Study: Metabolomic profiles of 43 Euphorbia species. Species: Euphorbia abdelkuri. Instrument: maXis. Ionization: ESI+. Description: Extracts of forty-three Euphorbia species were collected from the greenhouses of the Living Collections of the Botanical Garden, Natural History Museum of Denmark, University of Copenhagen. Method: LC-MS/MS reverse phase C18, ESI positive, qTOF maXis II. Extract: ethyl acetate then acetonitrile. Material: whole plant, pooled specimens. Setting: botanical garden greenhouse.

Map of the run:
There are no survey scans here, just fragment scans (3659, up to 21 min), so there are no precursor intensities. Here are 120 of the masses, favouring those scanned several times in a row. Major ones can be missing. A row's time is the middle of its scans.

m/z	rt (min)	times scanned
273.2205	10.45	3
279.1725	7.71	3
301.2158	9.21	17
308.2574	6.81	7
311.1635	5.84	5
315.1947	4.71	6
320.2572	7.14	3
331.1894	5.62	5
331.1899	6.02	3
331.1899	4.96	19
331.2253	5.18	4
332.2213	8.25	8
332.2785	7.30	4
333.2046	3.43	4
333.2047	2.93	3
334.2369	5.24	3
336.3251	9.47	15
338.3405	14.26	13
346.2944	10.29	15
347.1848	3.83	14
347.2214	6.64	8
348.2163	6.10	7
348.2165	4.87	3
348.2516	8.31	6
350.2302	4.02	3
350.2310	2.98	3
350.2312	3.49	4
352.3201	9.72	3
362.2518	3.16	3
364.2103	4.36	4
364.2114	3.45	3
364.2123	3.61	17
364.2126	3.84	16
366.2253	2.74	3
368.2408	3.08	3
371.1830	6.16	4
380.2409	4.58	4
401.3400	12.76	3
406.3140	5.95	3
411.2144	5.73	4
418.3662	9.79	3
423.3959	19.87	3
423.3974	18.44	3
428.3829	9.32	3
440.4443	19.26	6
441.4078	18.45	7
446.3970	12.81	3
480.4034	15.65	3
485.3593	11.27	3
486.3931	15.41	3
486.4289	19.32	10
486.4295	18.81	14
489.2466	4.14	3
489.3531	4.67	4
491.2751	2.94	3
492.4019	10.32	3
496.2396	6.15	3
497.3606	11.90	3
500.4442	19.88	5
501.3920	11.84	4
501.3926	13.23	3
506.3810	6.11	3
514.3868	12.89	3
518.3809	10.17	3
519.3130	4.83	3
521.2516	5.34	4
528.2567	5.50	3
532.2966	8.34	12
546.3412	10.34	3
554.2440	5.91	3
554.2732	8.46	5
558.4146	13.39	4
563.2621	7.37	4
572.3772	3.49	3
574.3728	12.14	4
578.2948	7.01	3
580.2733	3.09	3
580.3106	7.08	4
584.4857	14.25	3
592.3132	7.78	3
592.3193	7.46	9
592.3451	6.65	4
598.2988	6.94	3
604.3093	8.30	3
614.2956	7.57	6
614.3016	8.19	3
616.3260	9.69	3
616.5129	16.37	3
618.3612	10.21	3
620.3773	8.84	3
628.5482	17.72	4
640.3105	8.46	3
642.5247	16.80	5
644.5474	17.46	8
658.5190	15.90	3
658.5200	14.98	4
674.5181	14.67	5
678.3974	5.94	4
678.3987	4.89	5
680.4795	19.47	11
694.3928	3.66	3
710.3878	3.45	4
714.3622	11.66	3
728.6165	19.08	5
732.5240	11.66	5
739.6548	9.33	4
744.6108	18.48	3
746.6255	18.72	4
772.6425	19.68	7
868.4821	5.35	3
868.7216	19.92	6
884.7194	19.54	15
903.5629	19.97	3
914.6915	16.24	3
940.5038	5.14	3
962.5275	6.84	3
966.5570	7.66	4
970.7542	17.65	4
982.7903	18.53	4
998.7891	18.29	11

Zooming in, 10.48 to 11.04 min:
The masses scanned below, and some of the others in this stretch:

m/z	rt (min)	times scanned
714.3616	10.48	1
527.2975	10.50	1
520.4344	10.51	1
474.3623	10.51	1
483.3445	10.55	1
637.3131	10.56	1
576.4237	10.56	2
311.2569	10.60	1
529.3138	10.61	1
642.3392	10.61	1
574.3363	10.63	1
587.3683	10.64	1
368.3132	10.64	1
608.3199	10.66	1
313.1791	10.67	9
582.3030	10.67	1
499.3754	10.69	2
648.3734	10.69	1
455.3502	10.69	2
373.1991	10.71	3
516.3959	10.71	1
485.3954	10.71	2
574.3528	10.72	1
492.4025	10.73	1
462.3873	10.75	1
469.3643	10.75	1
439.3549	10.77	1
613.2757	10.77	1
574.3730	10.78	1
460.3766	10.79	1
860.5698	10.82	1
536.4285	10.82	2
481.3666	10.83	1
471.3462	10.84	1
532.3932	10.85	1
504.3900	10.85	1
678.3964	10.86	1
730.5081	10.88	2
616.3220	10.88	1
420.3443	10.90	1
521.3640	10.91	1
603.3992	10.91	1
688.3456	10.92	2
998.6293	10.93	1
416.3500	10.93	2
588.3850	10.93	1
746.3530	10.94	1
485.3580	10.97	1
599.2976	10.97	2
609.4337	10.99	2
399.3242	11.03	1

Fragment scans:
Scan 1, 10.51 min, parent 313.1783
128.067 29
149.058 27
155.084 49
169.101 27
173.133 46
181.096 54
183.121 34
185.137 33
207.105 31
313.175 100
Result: No formula scored well. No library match.

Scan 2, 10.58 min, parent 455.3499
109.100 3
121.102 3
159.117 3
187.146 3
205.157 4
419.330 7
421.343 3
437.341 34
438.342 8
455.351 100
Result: The ion is C30H47O3+. This scan alone may not settle the call.

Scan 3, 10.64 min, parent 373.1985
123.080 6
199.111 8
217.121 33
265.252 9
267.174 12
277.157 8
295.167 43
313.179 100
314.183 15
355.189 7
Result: C22H29O5+; most likely C22H28O5 as [M+H]+. No structure assigned. Estimated probability 0.82.
Peak formulas, by exact mass:
- m/z 123.080 C8H11O+
- m/z 199.111 C14H15O+
- m/z 217.121 C14H17O2+
- m/z 267.174 C19H23O+
- m/z 277.157 C20H21O+
- m/z 295.167 C20H23O2+
- m/z 313.179 C20H25O3+
- m/z 355.189 C22H27O4+

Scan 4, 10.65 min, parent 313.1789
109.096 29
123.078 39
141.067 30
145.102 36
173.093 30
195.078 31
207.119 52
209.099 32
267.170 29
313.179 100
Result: Ion formula probably C20H25O3+. This scan alone may not settle the call. Much of the strong signal is not assigned to this ion.

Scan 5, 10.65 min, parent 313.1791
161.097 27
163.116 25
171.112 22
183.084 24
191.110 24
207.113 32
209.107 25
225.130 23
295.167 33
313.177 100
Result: Ion formula probably C20H25O3+. This scan alone may not settle the call. Much of the strong signal is not assigned to this ion.

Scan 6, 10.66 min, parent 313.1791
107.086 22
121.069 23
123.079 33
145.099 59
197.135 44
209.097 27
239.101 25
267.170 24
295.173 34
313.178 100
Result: The ion is C20H25O3+. This scan alone may not settle the call. Much of the strong signal is not assigned to this ion.

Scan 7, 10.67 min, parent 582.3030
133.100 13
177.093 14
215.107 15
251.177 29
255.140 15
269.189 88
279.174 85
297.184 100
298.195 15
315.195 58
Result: C33H44NO8+; most likely C33H40O8 as [M+NH4]+. No structure assigned. Estimated probability 0.97. Class: Prenol lipids.
Peak formulas, by exact mass:
- m/z 133.100 C10H13+
- m/z 251.177 C19H23+
- m/z 269.189 C19H25O+
- m/z 297.184 C20H25O2+
- m/z 315.195 C20H27O3+

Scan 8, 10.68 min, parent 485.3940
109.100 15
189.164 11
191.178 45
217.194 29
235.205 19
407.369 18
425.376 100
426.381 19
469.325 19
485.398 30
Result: C32H53O3+; most likely C32H52O3 as [M+H]+. No structure assigned. Estimated probability 0.97. Class: Prenol lipids.
Peak formulas, by exact mass:
- m/z 109.100 C8H13+
- m/z 217.194 C16H25+
- m/z 235.205 C16H27O+
- m/z 425.376 C30H49O+
- m/z 485.398 C32H53O3+ precursor

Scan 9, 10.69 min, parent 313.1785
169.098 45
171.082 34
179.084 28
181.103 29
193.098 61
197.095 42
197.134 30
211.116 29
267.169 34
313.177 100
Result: Ion formula probably C20H25O3+. Much of the strong signal is not assigned to this ion.

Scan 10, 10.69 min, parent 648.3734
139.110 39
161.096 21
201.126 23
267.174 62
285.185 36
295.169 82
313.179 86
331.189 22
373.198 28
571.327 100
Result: No formula scored well. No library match.

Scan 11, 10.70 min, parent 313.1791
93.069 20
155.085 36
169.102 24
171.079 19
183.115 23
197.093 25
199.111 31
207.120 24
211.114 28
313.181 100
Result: Small ions: 93.069 C7H9+. No formula scored well. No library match.

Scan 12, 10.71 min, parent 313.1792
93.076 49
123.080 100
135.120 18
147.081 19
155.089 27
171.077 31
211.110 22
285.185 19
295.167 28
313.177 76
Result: Ion formula probably C20H25O3+. This scan alone may not settle the call.

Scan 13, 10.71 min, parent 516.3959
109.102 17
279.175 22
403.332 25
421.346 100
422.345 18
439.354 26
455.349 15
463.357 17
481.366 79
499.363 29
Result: No formula scored well. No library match.

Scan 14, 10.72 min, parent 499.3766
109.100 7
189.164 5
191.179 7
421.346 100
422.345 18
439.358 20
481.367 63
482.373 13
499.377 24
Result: Ion formula probably C32H51O4+. This ion alone may not settle the call.

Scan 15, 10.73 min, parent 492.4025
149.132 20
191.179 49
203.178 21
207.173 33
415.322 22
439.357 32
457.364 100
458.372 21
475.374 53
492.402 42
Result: Neutral losses: NH3 to 475.374, H2O + NH3 to 457.364. No formula scored well. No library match.

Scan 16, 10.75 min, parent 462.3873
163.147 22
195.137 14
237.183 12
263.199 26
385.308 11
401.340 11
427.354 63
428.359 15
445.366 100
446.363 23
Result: Small ions: 163.147 C12H19+. No formula scored well. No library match.

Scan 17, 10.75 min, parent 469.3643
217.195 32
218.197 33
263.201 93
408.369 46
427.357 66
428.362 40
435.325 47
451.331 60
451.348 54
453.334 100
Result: Ion formula probably C31H49O3+.

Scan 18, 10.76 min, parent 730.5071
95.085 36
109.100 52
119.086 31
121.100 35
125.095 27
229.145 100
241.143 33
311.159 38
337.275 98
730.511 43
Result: Ion formula probably C39H72NO11+. The call may need more than this one scan. Estimated probability 0.60.
Peak formulas, by exact mass:
- m/z 95.085 C7H11+
- m/z 109.100 C8H13+
- m/z 119.086 C9H11+
- m/z 125.095 C8H13O+
- m/z 229.145 C15H19NO+•
- m/z 241.143 C13H21O4+
- m/z 337.275 C24H35N+•
- m/z 730.511 C39H72NO11+ precursor

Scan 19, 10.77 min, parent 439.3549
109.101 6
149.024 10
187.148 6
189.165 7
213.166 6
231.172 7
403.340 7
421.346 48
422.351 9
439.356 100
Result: The ion is C30H47O2+.

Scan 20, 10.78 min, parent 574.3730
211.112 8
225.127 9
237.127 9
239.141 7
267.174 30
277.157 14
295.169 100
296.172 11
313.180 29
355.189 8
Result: The ion is C33H52NO7+.

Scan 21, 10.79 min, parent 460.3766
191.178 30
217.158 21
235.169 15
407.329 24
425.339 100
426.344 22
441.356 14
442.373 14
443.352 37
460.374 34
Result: Neutral losses: H2O + NH3 to 425.339. No formula scored well. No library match.

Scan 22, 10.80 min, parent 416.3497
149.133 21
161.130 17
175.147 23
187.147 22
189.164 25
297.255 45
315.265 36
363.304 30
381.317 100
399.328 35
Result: The ion is C27H46NO2+. This scan alone may not settle the call.

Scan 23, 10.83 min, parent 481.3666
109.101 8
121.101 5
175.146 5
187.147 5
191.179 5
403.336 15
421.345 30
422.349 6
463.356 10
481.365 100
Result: Neutral losses: H2O to 463.356, C2H4O2 to 421.345. Small ions: 109.101 C8H13+. No formula scored well. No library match.

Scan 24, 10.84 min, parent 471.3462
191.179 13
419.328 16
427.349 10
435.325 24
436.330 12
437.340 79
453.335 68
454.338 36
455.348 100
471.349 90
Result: Neutral losses: H2O to 453.335, 2 H2O to 435.325. No formula scored well. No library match.

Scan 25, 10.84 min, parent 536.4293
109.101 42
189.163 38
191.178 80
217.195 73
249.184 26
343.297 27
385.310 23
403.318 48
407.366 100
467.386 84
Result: Tentatively Aglaiabbreviatin F, CC(=O)OC1CCC2(C)C(CCC3(C)C2CCC2C(C(C)(O)CC=CC(C)(C)OO)CCC23C)C1(C)C or a related isomer (C32H54O5, [M+NH4]+). Estimated probability 0.51. Class: Prenol lipids.
Peak formulas, by exact mass:
- m/z 109.101 C8H13+
- m/z 189.163 C14H21+
- m/z 249.184 C16H25O2+
- m/z 343.297 C24H39O+
- m/z 403.318 C26H43O3+
- m/z 407.366 C30H47+
Structure candidates for C32H54O5 [M+NH4]+, most likely first:
- Aglaiabbreviatin F, CC(=O)OC1CCC2(C)C(CCC3(C)C2CCC2C(C(C)(O)CC=CC(C)(C)OO)CCC23C)C1(C)C, p=33%
- other, p=67%

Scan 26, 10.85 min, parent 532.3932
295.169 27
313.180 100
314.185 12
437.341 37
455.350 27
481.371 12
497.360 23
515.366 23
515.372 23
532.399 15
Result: Neutral losses: NH3 to 515.366. No formula scored well. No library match.

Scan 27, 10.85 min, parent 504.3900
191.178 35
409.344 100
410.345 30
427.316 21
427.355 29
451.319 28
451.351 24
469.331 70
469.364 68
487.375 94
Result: No formula scored well. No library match.

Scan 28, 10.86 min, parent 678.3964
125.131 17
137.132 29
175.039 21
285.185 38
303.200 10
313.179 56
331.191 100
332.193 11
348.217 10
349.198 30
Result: Small ions: 137.132 C10H17+, 125.131 C9H17+. No formula scored well. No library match.

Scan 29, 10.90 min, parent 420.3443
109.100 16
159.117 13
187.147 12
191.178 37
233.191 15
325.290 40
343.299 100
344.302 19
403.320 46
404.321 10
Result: Small ions: 109.100 C8H13+. No formula scored well. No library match.

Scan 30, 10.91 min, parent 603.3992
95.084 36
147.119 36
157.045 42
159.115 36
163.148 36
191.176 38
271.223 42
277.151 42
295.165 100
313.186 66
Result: Small ions: 163.148 C12H19+, 159.115 C12H15+. No formula scored well. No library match.

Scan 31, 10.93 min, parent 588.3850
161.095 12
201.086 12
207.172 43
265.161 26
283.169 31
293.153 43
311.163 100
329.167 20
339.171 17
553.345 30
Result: Neutral losses: H2O + NH3 to 553.345. No formula scored well. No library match.

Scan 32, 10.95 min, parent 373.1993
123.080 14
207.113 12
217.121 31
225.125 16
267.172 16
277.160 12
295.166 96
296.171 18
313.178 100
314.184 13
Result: C22H29O5+; most likely C22H28O5 as [M+H]+. No structure assigned. Estimated probability 0.79.
Peak formulas, by exact mass:
- m/z 123.080 C8H11O+
- m/z 217.121 C14H17O2+
- m/z 225.125 C16H17O+
- m/z 267.172 C19H23O+
- m/z 295.166 C20H23O2+
- m/z 313.178 C20H25O3+

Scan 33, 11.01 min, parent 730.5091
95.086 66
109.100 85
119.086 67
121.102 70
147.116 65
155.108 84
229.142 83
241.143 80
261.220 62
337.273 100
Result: Small ions: 147.116 C11H15+. No formula scored well. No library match.

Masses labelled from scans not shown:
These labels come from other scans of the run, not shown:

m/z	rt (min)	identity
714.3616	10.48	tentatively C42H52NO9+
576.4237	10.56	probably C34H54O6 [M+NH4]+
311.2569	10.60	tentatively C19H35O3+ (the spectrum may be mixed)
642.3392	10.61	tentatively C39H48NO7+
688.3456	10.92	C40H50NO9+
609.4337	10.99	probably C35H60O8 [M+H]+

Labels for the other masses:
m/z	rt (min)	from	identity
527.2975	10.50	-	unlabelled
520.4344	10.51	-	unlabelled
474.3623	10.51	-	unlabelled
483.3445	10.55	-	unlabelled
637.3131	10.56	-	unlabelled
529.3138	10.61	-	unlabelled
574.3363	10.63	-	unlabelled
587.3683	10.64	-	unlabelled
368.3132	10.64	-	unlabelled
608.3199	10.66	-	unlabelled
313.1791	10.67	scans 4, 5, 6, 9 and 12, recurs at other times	tentatively C20H25O3+ (the spectrum may be mixed) (perhaps background, or a peak's tail)
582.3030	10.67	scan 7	probably C33H40O8 [M+NH4]+
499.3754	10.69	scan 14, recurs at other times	tentatively C32H51O4+ (perhaps background, or a peak's tail)
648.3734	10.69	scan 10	unlabelled
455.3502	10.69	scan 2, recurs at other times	probably C30H47O3+ (perhaps background, or a peak's tail)
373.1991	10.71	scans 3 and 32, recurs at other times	probably C22H28O5 [M+H]+ (perhaps background, or a peak's tail)
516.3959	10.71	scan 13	unlabelled
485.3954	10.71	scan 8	probably C32H52O3 [M+H]+
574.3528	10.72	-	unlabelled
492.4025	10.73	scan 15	unlabelled
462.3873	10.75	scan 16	unlabelled
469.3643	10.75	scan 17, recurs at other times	tentatively C31H49O3+ (perhaps background, or a peak's tail)
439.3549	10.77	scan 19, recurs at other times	probably C30H47O2+ (perhaps background, or a peak's tail)
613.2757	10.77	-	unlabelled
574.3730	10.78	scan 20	probably C33H52NO7+
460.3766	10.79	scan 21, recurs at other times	unlabelled (perhaps background, or a peak's tail)
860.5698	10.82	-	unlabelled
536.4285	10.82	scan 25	tentatively Aglaiabbreviatin F or an isomer, C32H54O5 [M+NH4]+
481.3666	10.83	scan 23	unlabelled
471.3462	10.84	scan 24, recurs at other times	unlabelled (perhaps background, or a peak's tail)
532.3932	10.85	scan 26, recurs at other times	unlabelled (perhaps background, or a peak's tail)
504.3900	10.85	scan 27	unlabelled
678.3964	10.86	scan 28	unlabelled
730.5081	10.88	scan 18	tentatively C39H72NO11+
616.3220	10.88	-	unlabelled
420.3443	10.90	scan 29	unlabelled
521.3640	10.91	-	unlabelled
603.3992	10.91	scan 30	unlabelled
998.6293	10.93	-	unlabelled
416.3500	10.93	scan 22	probably C27H46NO2+
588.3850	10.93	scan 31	unlabelled
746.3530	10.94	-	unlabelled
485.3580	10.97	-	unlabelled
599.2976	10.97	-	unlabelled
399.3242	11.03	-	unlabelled